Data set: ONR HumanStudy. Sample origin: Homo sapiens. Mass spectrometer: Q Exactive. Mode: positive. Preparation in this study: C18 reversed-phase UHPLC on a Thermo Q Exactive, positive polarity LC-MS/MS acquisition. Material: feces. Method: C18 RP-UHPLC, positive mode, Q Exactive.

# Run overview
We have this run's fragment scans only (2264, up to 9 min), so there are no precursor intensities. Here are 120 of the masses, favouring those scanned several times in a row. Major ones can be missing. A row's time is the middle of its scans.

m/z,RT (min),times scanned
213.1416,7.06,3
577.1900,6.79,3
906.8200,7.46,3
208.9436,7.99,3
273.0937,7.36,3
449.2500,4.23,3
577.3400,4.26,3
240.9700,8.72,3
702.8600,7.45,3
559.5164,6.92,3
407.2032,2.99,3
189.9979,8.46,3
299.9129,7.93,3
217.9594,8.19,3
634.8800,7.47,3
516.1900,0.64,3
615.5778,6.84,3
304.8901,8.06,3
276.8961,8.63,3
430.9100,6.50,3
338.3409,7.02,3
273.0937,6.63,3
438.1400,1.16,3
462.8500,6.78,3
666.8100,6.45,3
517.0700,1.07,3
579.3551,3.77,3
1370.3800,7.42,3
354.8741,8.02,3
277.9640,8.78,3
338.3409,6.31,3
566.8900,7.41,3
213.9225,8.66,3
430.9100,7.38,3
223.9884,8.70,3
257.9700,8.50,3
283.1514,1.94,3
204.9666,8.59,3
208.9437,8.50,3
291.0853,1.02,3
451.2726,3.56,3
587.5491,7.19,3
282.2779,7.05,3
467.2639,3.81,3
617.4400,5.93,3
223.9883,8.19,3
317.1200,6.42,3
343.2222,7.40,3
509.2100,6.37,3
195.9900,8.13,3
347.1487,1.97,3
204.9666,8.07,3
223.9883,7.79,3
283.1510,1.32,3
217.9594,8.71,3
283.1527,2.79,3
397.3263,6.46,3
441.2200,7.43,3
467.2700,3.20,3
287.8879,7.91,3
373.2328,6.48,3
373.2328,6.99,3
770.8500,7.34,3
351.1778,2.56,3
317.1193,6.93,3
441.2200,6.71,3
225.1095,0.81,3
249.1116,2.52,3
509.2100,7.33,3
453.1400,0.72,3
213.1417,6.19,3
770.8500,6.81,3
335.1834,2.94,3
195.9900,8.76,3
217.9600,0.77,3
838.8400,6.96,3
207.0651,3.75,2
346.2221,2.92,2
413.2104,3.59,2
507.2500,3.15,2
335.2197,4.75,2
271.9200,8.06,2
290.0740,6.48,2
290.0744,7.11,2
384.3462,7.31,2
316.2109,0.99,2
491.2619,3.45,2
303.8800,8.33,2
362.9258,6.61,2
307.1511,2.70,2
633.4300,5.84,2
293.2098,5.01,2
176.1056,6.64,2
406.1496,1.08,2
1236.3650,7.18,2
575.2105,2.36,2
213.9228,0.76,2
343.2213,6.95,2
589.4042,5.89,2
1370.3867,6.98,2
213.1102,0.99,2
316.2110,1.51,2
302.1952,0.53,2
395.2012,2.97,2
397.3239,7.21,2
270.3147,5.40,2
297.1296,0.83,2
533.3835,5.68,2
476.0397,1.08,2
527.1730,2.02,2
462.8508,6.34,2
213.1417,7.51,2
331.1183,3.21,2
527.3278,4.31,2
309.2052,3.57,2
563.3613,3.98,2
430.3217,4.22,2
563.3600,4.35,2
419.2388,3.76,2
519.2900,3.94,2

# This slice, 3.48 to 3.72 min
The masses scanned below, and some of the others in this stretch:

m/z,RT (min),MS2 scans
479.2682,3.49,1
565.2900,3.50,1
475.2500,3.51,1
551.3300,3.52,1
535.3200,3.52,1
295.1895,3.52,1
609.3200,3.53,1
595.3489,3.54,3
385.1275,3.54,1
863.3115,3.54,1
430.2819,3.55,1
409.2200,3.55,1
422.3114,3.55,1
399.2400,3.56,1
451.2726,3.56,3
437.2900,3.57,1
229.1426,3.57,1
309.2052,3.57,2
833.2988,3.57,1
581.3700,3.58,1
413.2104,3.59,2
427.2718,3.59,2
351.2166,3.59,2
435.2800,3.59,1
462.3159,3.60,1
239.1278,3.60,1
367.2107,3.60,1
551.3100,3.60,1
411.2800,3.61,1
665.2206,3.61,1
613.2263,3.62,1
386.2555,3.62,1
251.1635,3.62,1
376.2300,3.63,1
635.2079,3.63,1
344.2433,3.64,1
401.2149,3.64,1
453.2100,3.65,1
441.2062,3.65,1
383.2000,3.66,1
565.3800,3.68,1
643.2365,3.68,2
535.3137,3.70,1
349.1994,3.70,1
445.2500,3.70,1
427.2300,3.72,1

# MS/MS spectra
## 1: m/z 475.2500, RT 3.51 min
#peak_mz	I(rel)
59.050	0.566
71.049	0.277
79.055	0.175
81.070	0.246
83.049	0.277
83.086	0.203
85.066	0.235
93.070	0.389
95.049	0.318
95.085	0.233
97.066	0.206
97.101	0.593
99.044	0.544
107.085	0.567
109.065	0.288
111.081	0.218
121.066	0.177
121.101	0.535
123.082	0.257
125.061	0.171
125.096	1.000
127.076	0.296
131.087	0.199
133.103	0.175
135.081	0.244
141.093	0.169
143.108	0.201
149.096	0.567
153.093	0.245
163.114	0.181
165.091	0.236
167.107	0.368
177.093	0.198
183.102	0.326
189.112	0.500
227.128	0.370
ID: Ranked ion formulas (unconfirmed): C23H39O10+, score 0.15. Fragments with one fitting formula: 97.101 C7H13+, 83.086 C6H11+, 81.070 C6H9+, 79.055 C6H7+, 59.050 C3H7O+.

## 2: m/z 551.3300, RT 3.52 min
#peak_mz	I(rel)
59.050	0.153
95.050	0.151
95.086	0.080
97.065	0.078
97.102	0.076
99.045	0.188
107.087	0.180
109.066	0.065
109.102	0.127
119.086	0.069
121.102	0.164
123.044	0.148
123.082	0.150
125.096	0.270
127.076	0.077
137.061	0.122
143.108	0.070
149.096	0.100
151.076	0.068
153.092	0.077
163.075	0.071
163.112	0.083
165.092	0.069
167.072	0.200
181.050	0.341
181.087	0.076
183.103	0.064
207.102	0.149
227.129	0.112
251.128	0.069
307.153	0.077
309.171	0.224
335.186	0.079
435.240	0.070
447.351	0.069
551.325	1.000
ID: Fragments with one fitting formula: 143.108 C8H15O2+, 121.102 C9H13+, 109.102 C8H13+, 107.087 C8H11+, 97.102 C7H13+, 95.086 C7H11+, 59.050 C3H7O+.

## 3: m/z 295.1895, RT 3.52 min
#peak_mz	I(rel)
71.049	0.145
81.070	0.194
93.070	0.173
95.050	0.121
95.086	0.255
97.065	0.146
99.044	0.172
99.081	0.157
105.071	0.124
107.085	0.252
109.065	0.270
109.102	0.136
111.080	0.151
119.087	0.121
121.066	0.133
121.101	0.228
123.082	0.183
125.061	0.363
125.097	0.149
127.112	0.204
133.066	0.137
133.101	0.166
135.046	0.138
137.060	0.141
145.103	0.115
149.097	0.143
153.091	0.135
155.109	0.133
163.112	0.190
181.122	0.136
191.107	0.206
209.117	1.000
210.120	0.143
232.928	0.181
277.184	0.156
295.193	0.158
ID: Likely formula C17H26O4 ([M+H]+, ion C17H27O4+).
Annotated peaks: 295.193 C17H27O4+ precursor; 209.117 C12H17O3+ (C5H10O lost); 191.107 C12H15O2+ (C5H12O2 lost); 181.122 C11H17O2+ (C6H10O2 lost); 163.112 C11H15O+ (C6H12O3 lost); 153.091 C9H13O2+ (C8H14O2 lost); 149.097 C10H13O+ (C7H14O3 lost); 137.060 C8H9O2+ (C9H18O2 lost); 133.101 C10H13+ (C7H14O4 lost); 127.112 C8H15O+ (C9H12O3 lost); 125.061 C7H9O2+ (C10H18O2 lost); 121.101 C9H13+ (C8H14O4 lost); 121.066 C8H9O+ (C9H18O3 lost); 119.087 C9H11+ (C8H16O4 lost); 111.080 C7H11O+ (C10H16O3 lost); 109.102 C8H13+ (C9H14O4 lost); 109.065 C7H9O+ (C10H18O3 lost); 107.085 C8H11+ (C9H16O4 lost); 105.071 C8H9+ (C9H18O4 lost); 99.081 C6H11O+ (C11H16O3 lost); 99.044 C5H7O2+ (C12H20O2 lost); 97.065 C6H9O+ (C11H18O3 lost); 95.086 C7H11+; 95.050 C6H7O+; 93.070 C7H9+; 81.070 C6H9+; 71.049 C4H7O+

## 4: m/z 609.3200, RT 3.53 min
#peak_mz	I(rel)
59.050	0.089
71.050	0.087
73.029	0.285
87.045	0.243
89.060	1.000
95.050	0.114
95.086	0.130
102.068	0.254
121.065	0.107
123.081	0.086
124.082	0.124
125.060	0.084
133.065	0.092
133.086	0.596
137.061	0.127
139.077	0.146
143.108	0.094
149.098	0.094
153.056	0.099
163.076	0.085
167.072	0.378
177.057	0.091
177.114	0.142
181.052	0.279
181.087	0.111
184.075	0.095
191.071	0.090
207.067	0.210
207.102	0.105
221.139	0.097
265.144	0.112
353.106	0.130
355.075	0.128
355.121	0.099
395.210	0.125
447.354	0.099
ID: Best ion formula, uncertain: C33H45N4O7+. A better scan would help confirm this.
Chance of each structure for C33H44N4O7 [M+H]+: CCC1=C(C)C(Cc2[nH]c(Cc3[nH]c(CC4NC(=O)C(C)=C4CCO)c(C)c3CCC(=O)O)c(CCC(=O)O)c2C)NC1=O: 0.19; CC=C1C(=O)NC(Cc2[nH]c(Cc3[nH]c(=CC4NC(=O)C(C)C4CC)c(=CO)c3CCC(=O)O)c(CCC(=O)O)c2C)C1C: 0.03; CCC1C(=O)NC(Cc2[nH]c(Cc3[nH]c(C=C4NC(=O)C(C)C4CC)c(C)c3CCC(=O)O)c(CCC(=O)O)c2C)C1=CO: 0.03; other: 0.75
Annotated peaks: 355.121 C20H19O6+; 353.106 C14H17N4O7+; 207.102 C12H15O3+; 191.071 C11H11O3+; 184.075 C12H10NO+; 181.087 C10H13O3+; 163.076 C10H11O2+; 143.108 C8H15O2+; 139.077 C8H11O2+; 137.061 C8H9O2+; 133.065 C9H9O+; 125.060 C7H9O2+; 121.065 C8H9O+; 95.086 C7H11+; 95.050 C6H7O+; 87.045 C4H7O2+; 73.029 C3H5O2+; 71.050 C4H7O+; 59.050 C3H7O+

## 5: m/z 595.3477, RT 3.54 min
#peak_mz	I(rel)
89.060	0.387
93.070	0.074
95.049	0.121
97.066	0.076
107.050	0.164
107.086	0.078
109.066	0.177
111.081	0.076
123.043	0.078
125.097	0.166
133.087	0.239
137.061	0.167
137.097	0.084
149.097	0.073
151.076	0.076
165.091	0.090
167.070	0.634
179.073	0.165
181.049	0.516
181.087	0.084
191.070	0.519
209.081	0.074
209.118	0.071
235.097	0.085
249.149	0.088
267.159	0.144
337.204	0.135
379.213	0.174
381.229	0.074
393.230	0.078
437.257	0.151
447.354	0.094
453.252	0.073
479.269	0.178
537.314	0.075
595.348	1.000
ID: Fragments with one fitting formula: 137.097 C9H13O+, 107.086 C8H11+, 93.070 C7H9+, 89.060 C4H9O2+. Often a marker: 89.060 (polyethylene glycol unit); isomers are possible.

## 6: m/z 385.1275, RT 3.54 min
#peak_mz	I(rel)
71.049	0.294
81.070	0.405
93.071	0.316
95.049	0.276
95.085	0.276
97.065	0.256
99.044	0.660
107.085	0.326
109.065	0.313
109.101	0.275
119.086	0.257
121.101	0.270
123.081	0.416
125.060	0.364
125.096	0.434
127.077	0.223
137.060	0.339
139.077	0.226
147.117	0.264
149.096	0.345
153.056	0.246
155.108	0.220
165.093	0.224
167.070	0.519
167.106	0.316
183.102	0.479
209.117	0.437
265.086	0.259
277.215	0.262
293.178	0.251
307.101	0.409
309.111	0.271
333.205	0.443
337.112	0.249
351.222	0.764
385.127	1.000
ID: Fragments with one fitting formula: 147.117 C11H15+, 127.077 C7H11O2+, 121.101 C9H13+, 119.086 C9H11+, 93.071 C7H9+.

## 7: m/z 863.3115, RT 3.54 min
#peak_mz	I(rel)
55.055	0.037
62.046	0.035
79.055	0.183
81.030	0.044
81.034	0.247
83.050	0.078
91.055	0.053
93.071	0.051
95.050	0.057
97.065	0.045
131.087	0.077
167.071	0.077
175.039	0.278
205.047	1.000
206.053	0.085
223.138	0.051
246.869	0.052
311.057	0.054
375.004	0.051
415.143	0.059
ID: Fragments with one fitting formula: 93.071 C7H9+, 91.055 C7H7+, 79.055 C6H7+.

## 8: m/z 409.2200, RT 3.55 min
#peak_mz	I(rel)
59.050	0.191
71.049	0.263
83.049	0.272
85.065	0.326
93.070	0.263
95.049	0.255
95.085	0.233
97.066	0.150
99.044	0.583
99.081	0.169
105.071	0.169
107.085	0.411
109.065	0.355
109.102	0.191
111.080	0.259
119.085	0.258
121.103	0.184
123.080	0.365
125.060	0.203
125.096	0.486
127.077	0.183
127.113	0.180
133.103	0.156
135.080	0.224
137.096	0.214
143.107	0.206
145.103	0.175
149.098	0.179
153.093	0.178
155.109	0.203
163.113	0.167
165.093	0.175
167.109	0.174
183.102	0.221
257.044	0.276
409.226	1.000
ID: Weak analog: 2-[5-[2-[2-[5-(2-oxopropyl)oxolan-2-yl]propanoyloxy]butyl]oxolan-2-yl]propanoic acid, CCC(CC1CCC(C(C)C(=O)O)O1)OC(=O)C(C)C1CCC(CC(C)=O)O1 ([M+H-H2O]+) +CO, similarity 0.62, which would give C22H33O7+. Ranked ion formulas (unconfirmed): C22H33O7+, score 0.24. Fragments with one fitting formula: 127.113 C8H15O+, 127.077 C7H11O2+, 121.103 C9H13+, 109.102 C8H13+, 59.050 C3H7O+.

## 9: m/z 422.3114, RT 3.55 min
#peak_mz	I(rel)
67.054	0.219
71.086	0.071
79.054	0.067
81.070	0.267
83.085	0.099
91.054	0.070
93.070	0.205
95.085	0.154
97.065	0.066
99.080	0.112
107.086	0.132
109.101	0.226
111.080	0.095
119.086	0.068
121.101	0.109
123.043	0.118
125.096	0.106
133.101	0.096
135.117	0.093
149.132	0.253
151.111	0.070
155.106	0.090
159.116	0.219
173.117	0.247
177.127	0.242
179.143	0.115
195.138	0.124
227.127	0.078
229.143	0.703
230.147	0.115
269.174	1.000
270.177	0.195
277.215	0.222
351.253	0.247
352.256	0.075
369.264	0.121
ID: Ion formula C21H44NO7+; adduct and structure open. Class: Fatty Acyls.
Annotated peaks: 369.264 C21H37O5+ (2 H2O + NH3 lost); 351.253 C21H35O4+; 277.215 C18H29O2+; 229.143 C12H21O4+; 227.127 C12H19O4+; 195.138 C12H19O2+; 179.143 C12H19O+; 177.127 C12H17O+; 173.117 C9H17O3+; 159.116 C12H15+; 155.106 C9H15O2+; 151.111 C10H15O+; 149.132 C11H17+; 135.117 C10H15+; 133.101 C10H13+; 123.043 C7H7O2+; 121.101 C9H13+; 119.086 C9H11+; 111.080 C7H11O+; 109.101 C8H13+; 107.086 C8H11+; 99.080 C6H11O+; 97.065 C6H9O+; 95.085 C7H11+; 93.070 C7H9+; 91.054 C7H7+; 83.085 C6H11+; 81.070 C6H9+; 79.054 C6H7+; 71.086 C5H11+; 67.054 C5H7+

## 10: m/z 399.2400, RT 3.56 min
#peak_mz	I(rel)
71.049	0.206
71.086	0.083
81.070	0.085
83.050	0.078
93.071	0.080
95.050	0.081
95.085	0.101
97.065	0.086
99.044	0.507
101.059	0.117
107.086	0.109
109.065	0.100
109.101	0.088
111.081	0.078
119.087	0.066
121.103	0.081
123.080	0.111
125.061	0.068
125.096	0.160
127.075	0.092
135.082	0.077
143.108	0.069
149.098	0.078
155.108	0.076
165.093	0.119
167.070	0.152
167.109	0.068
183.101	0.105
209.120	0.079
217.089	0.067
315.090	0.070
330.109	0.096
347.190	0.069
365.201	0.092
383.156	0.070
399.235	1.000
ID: Best ion formula, uncertain: C21H35O7+. A better scan would help confirm this.
Annotated peaks: 399.235 C21H35O7+ precursor; 183.101 C10H15O3+; 167.070 C9H11O3+; 149.098 C10H13O+; 135.082 C9H11O+; 127.075 C7H11O2+; 125.061 C7H9O2+; 121.103 C9H13+; 119.087 C9H11+; 111.081 C7H11O+; 109.101 C8H13+; 109.065 C7H9O+; 107.086 C8H11+; 101.059 C5H9O2+; 99.044 C5H7O2+; 97.065 C6H9O+; 95.085 C7H11+; 95.050 C6H7O+; 93.071 C7H9+; 83.050 C5H7O+; 81.070 C6H9+; 71.086 C5H11+; 71.049 C4H7O+

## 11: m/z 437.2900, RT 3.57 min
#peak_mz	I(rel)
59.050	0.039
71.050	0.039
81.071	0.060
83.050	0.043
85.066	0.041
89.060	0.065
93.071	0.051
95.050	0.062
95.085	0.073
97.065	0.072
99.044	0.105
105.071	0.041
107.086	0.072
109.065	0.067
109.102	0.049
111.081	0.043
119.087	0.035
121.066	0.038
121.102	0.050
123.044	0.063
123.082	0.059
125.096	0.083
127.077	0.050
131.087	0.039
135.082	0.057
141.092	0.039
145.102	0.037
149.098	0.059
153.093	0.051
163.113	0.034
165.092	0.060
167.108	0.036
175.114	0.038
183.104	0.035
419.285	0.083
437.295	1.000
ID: Fragments with one fitting formula: 141.092 C8H13O2+, 127.077 C7H11O2+, 121.102 C9H13+, 109.102 C8H13+, 93.071 C7H9+, 89.060 C4H9O2+, 81.071 C6H9+, 59.050 C3H7O+. Often a marker: 89.060 (polyethylene glycol unit); isomers are possible.

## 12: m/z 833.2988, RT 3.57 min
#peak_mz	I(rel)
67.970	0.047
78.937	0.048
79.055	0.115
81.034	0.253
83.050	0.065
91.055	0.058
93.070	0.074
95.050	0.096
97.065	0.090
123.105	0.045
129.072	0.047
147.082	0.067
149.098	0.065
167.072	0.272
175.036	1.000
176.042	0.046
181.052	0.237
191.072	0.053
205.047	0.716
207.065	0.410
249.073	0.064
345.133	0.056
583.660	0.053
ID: Likely formula C42H50O16 ([M+Na]+, ion C42H50NaO16+). This ion alone may not settle the call.
Annotated peaks: 207.065 C11H11O4+; 205.047 C9H10NaO4+; 191.072 C11H11O3+; 175.036 C8H8NaO3+; 149.098 C10H13O+; 147.082 C10H11O+; 97.065 C6H9O+; 95.050 C6H7O+; 93.070 C7H9+; 91.055 C7H7+; 83.050 C5H7O+; 81.034 C5H5O+; 79.055 C6H7+

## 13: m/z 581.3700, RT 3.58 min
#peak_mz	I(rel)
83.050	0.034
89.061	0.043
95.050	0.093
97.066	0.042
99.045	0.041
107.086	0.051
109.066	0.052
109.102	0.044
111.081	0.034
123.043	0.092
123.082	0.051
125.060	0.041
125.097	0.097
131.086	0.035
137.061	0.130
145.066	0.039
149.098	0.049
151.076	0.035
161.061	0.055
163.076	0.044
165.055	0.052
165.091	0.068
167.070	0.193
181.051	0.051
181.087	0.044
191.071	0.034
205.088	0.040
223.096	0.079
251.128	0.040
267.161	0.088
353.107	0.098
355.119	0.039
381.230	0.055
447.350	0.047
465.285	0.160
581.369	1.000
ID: Ranked ion formulas (unconfirmed): C32H53O9+, score 0.20. Fragments with one fitting formula: 109.102 C8H13+, 107.086 C8H11+, 89.061 C4H9O2+. Often a marker: 89.061 (polyethylene glycol unit); isomers are possible.

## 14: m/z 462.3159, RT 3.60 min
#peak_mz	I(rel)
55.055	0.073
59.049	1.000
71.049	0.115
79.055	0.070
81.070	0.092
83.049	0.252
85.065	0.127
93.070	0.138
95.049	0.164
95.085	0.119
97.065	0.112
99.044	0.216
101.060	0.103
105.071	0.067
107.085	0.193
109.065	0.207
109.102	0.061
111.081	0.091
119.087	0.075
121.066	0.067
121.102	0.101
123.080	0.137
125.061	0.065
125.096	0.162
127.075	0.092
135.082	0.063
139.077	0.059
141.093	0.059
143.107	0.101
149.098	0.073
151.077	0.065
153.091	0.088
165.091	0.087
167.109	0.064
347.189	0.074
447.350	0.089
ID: Fragments with one fitting formula: 125.061 C7H9O2+, 121.102 C9H13+, 109.102 C8H13+, 79.055 C6H7+, 59.049 C3H7O+, 55.055 C4H7+.

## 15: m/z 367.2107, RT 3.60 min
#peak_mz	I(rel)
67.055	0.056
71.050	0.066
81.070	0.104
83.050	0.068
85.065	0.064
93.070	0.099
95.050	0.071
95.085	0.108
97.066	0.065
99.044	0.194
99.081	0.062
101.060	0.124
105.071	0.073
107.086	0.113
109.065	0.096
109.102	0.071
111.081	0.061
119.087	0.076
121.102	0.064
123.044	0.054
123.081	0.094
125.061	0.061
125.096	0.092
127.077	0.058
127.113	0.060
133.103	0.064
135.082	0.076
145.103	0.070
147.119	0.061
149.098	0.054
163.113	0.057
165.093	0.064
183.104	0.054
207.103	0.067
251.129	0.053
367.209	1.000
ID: Best ion formula, uncertain: C20H31O6+.
Annotated peaks: 367.209 C20H31O6+ precursor; 251.129 C14H19O4+ (C6H12O2 lost); 207.103 C12H15O3+ (C8H16O3 lost); 165.093 C10H13O2+; 163.113 C11H15O+; 135.082 C9H11O+; 133.103 C10H13+; 127.113 C8H15O+; 127.077 C7H11O2+; 125.061 C7H9O2+; 123.044 C7H7O2+; 121.102 C9H13+; 119.087 C9H11+; 111.081 C7H11O+; 109.102 C8H13+; 109.065 C7H9O+; 107.086 C8H11+; 105.071 C8H9+; 101.060 C5H9O2+; 99.081 C6H11O+; 99.044 C5H7O2+; 97.066 C6H9O+; 95.085 C7H11+; 95.050 C6H7O+; 93.070 C7H9+; 85.065 C5H9O+; 83.050 C5H7O+; 81.070 C6H9+; 71.050 C4H7O+; 67.055 C5H7+

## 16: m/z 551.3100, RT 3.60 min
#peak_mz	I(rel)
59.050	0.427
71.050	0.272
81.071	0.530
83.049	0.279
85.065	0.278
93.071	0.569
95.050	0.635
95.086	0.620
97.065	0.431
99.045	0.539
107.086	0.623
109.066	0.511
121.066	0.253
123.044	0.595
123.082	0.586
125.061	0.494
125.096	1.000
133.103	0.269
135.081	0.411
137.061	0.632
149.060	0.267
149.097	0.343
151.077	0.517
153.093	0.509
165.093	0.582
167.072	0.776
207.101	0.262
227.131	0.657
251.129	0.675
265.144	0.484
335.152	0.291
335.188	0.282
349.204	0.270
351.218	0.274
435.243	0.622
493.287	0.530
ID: Fragments with one fitting formula: 107.086 C8H11+, 95.086 C7H11+, 93.071 C7H9+, 81.071 C6H9+, 59.050 C3H7O+.

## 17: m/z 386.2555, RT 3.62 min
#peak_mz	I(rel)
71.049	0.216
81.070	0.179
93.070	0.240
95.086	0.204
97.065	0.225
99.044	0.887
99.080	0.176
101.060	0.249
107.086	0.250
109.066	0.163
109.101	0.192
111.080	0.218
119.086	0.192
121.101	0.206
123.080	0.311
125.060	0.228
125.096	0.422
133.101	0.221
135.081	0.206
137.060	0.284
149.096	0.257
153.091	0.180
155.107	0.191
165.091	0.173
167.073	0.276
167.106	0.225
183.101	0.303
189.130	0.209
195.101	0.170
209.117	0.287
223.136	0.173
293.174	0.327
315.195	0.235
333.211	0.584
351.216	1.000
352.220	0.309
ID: Ion formula C20H36NO6+; adduct and structure open. A better scan would help confirm this.
Annotated peaks: 351.216 C20H31O5+ (H2O + NH3 lost); 315.195 C20H27O3+; 293.174 C17H25O4+; 209.117 C12H17O3+ (C8H19NO3 lost); 195.101 C11H15O3+ (C9H21NO3 lost); 183.101 C10H15O3+; 167.106 C10H15O2+; 165.091 C10H13O2+; 155.107 C9H15O2+; 153.091 C9H13O2+; 149.096 C10H13O+; 137.060 C8H9O2+; 135.081 C9H11O+; 133.101 C10H13+; 125.060 C7H9O2+; 121.101 C9H13+; 119.086 C9H11+; 111.080 C7H11O+; 109.101 C8H13+; 109.066 C7H9O+; 107.086 C8H11+; 101.060 C5H9O2+; 99.080 C6H11O+; 99.044 C5H7O2+; 97.065 C6H9O+; 95.086 C7H11+; 93.070 C7H9+; 81.070 C6H9+; 71.049 C4H7O+

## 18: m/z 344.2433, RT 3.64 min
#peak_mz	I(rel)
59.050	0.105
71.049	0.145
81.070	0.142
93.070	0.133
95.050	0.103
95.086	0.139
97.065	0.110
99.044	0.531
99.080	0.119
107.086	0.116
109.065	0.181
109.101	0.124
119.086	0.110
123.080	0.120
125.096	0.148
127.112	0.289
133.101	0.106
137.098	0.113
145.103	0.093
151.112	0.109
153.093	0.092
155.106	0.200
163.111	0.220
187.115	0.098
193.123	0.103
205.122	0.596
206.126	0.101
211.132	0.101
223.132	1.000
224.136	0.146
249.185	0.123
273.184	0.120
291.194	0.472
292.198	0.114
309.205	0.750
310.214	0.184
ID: Likely formula C18H30O5 ([M+NH4]+, ion C18H34NO5+). A better scan would help confirm this.
Annotated peaks: 309.205 C18H29O4+ (H2O + NH3 lost); 291.194 C18H27O3+ (2 H2O + NH3 lost); 273.184 C18H25O2+; 249.185 C16H25O2+; 211.132 C12H19O3+ (C6H15NO2 lost); 163.111 C11H15O+; 155.106 C9H15O2+ (C9H19NO3 lost); 151.112 C10H15O+ (C8H19NO4 lost); 133.101 C10H13+; 127.112 C8H15O+; 119.086 C9H11+; 109.101 C8H13+; 109.065 C7H9O+; 107.086 C8H11+; 99.080 C6H11O+; 99.044 C5H7O2+; 97.065 C6H9O+; 95.086 C7H11+; 95.050 C6H7O+; 93.070 C7H9+; 81.070 C6H9+; 71.049 C4H7O+; 59.050 C3H7O+

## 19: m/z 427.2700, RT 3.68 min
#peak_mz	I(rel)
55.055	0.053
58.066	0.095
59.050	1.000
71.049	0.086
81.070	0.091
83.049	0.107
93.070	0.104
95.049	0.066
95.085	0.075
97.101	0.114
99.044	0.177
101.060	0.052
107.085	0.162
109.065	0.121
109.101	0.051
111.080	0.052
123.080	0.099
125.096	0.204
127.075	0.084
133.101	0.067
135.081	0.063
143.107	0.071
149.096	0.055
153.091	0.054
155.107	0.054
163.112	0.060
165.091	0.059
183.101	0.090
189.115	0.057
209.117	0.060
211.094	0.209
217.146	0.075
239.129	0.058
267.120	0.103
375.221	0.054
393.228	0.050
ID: Fragments with one fitting formula: 109.101 C8H13+, 97.101 C7H13+, 59.050 C3H7O+, 58.066 C3H8N+, 55.055 C4H7+.

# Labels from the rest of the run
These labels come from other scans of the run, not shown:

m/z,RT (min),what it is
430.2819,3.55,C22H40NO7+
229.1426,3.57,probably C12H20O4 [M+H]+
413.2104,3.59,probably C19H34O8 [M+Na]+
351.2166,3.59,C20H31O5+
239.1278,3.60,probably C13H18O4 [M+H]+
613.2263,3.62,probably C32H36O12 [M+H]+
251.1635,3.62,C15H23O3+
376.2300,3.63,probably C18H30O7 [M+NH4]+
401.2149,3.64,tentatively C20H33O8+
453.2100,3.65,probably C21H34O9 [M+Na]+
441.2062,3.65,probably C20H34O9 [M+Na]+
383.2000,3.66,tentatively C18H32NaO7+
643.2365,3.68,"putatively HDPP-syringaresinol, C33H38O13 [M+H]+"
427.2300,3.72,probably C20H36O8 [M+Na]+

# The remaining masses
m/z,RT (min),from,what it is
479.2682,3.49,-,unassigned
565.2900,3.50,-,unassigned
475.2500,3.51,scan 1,unassigned
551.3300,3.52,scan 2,unassigned
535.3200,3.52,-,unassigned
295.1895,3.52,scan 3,probably C17H26O4 [M+H]+
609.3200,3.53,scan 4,tentatively C33H45N4O7+
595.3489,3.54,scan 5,unassigned
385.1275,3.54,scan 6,unassigned
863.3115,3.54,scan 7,unassigned
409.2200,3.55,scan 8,unassigned
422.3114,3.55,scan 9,C21H44NO7+
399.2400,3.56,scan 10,tentatively C21H35O7+
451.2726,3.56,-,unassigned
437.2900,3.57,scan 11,unassigned
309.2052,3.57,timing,probably [M+H-H2O]+ of the molecule that gives 344.2433 (C18H30O5)
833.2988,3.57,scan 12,probably C42H50O16 [M+Na]+
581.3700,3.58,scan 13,unassigned
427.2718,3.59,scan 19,unassigned
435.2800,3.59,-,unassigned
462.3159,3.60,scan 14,unassigned
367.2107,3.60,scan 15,tentatively C20H31O6+
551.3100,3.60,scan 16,unassigned
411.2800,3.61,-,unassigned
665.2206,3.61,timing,probably [M+Na]+ of the molecule that gives 643.2365 (putatively HDPP-syringaresinol)
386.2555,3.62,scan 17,probably C20H36NO6+
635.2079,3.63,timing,probably [M+Na]+ of the molecule that gives 613.2263 (C32H36O12)
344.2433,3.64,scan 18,probably C18H30O5 [M+NH4]+
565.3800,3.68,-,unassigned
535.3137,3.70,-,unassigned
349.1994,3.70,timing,probably [M+Na]+ of the molecule that gives 344.2433 (C18H30O5)
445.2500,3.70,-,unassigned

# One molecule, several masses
- At 3.62 min, 2 masses probably come from one molecule, C32H36O12: 613.2263 [M+H]+ and 635.2079 [M+Na]+.
- At 3.64 min, 3 masses probably come from one molecule, C18H30O5: 344.2433 [M+NH4]+, 349.1994 [M+Na]+ and 309.2052 [M+H-H2O]+.
- At 3.68 min, 2 masses probably come from one molecule, putatively HDPP-syringaresinol (C33H38O13): 643.2365 [M+H]+ and 665.2206 [M+Na]+.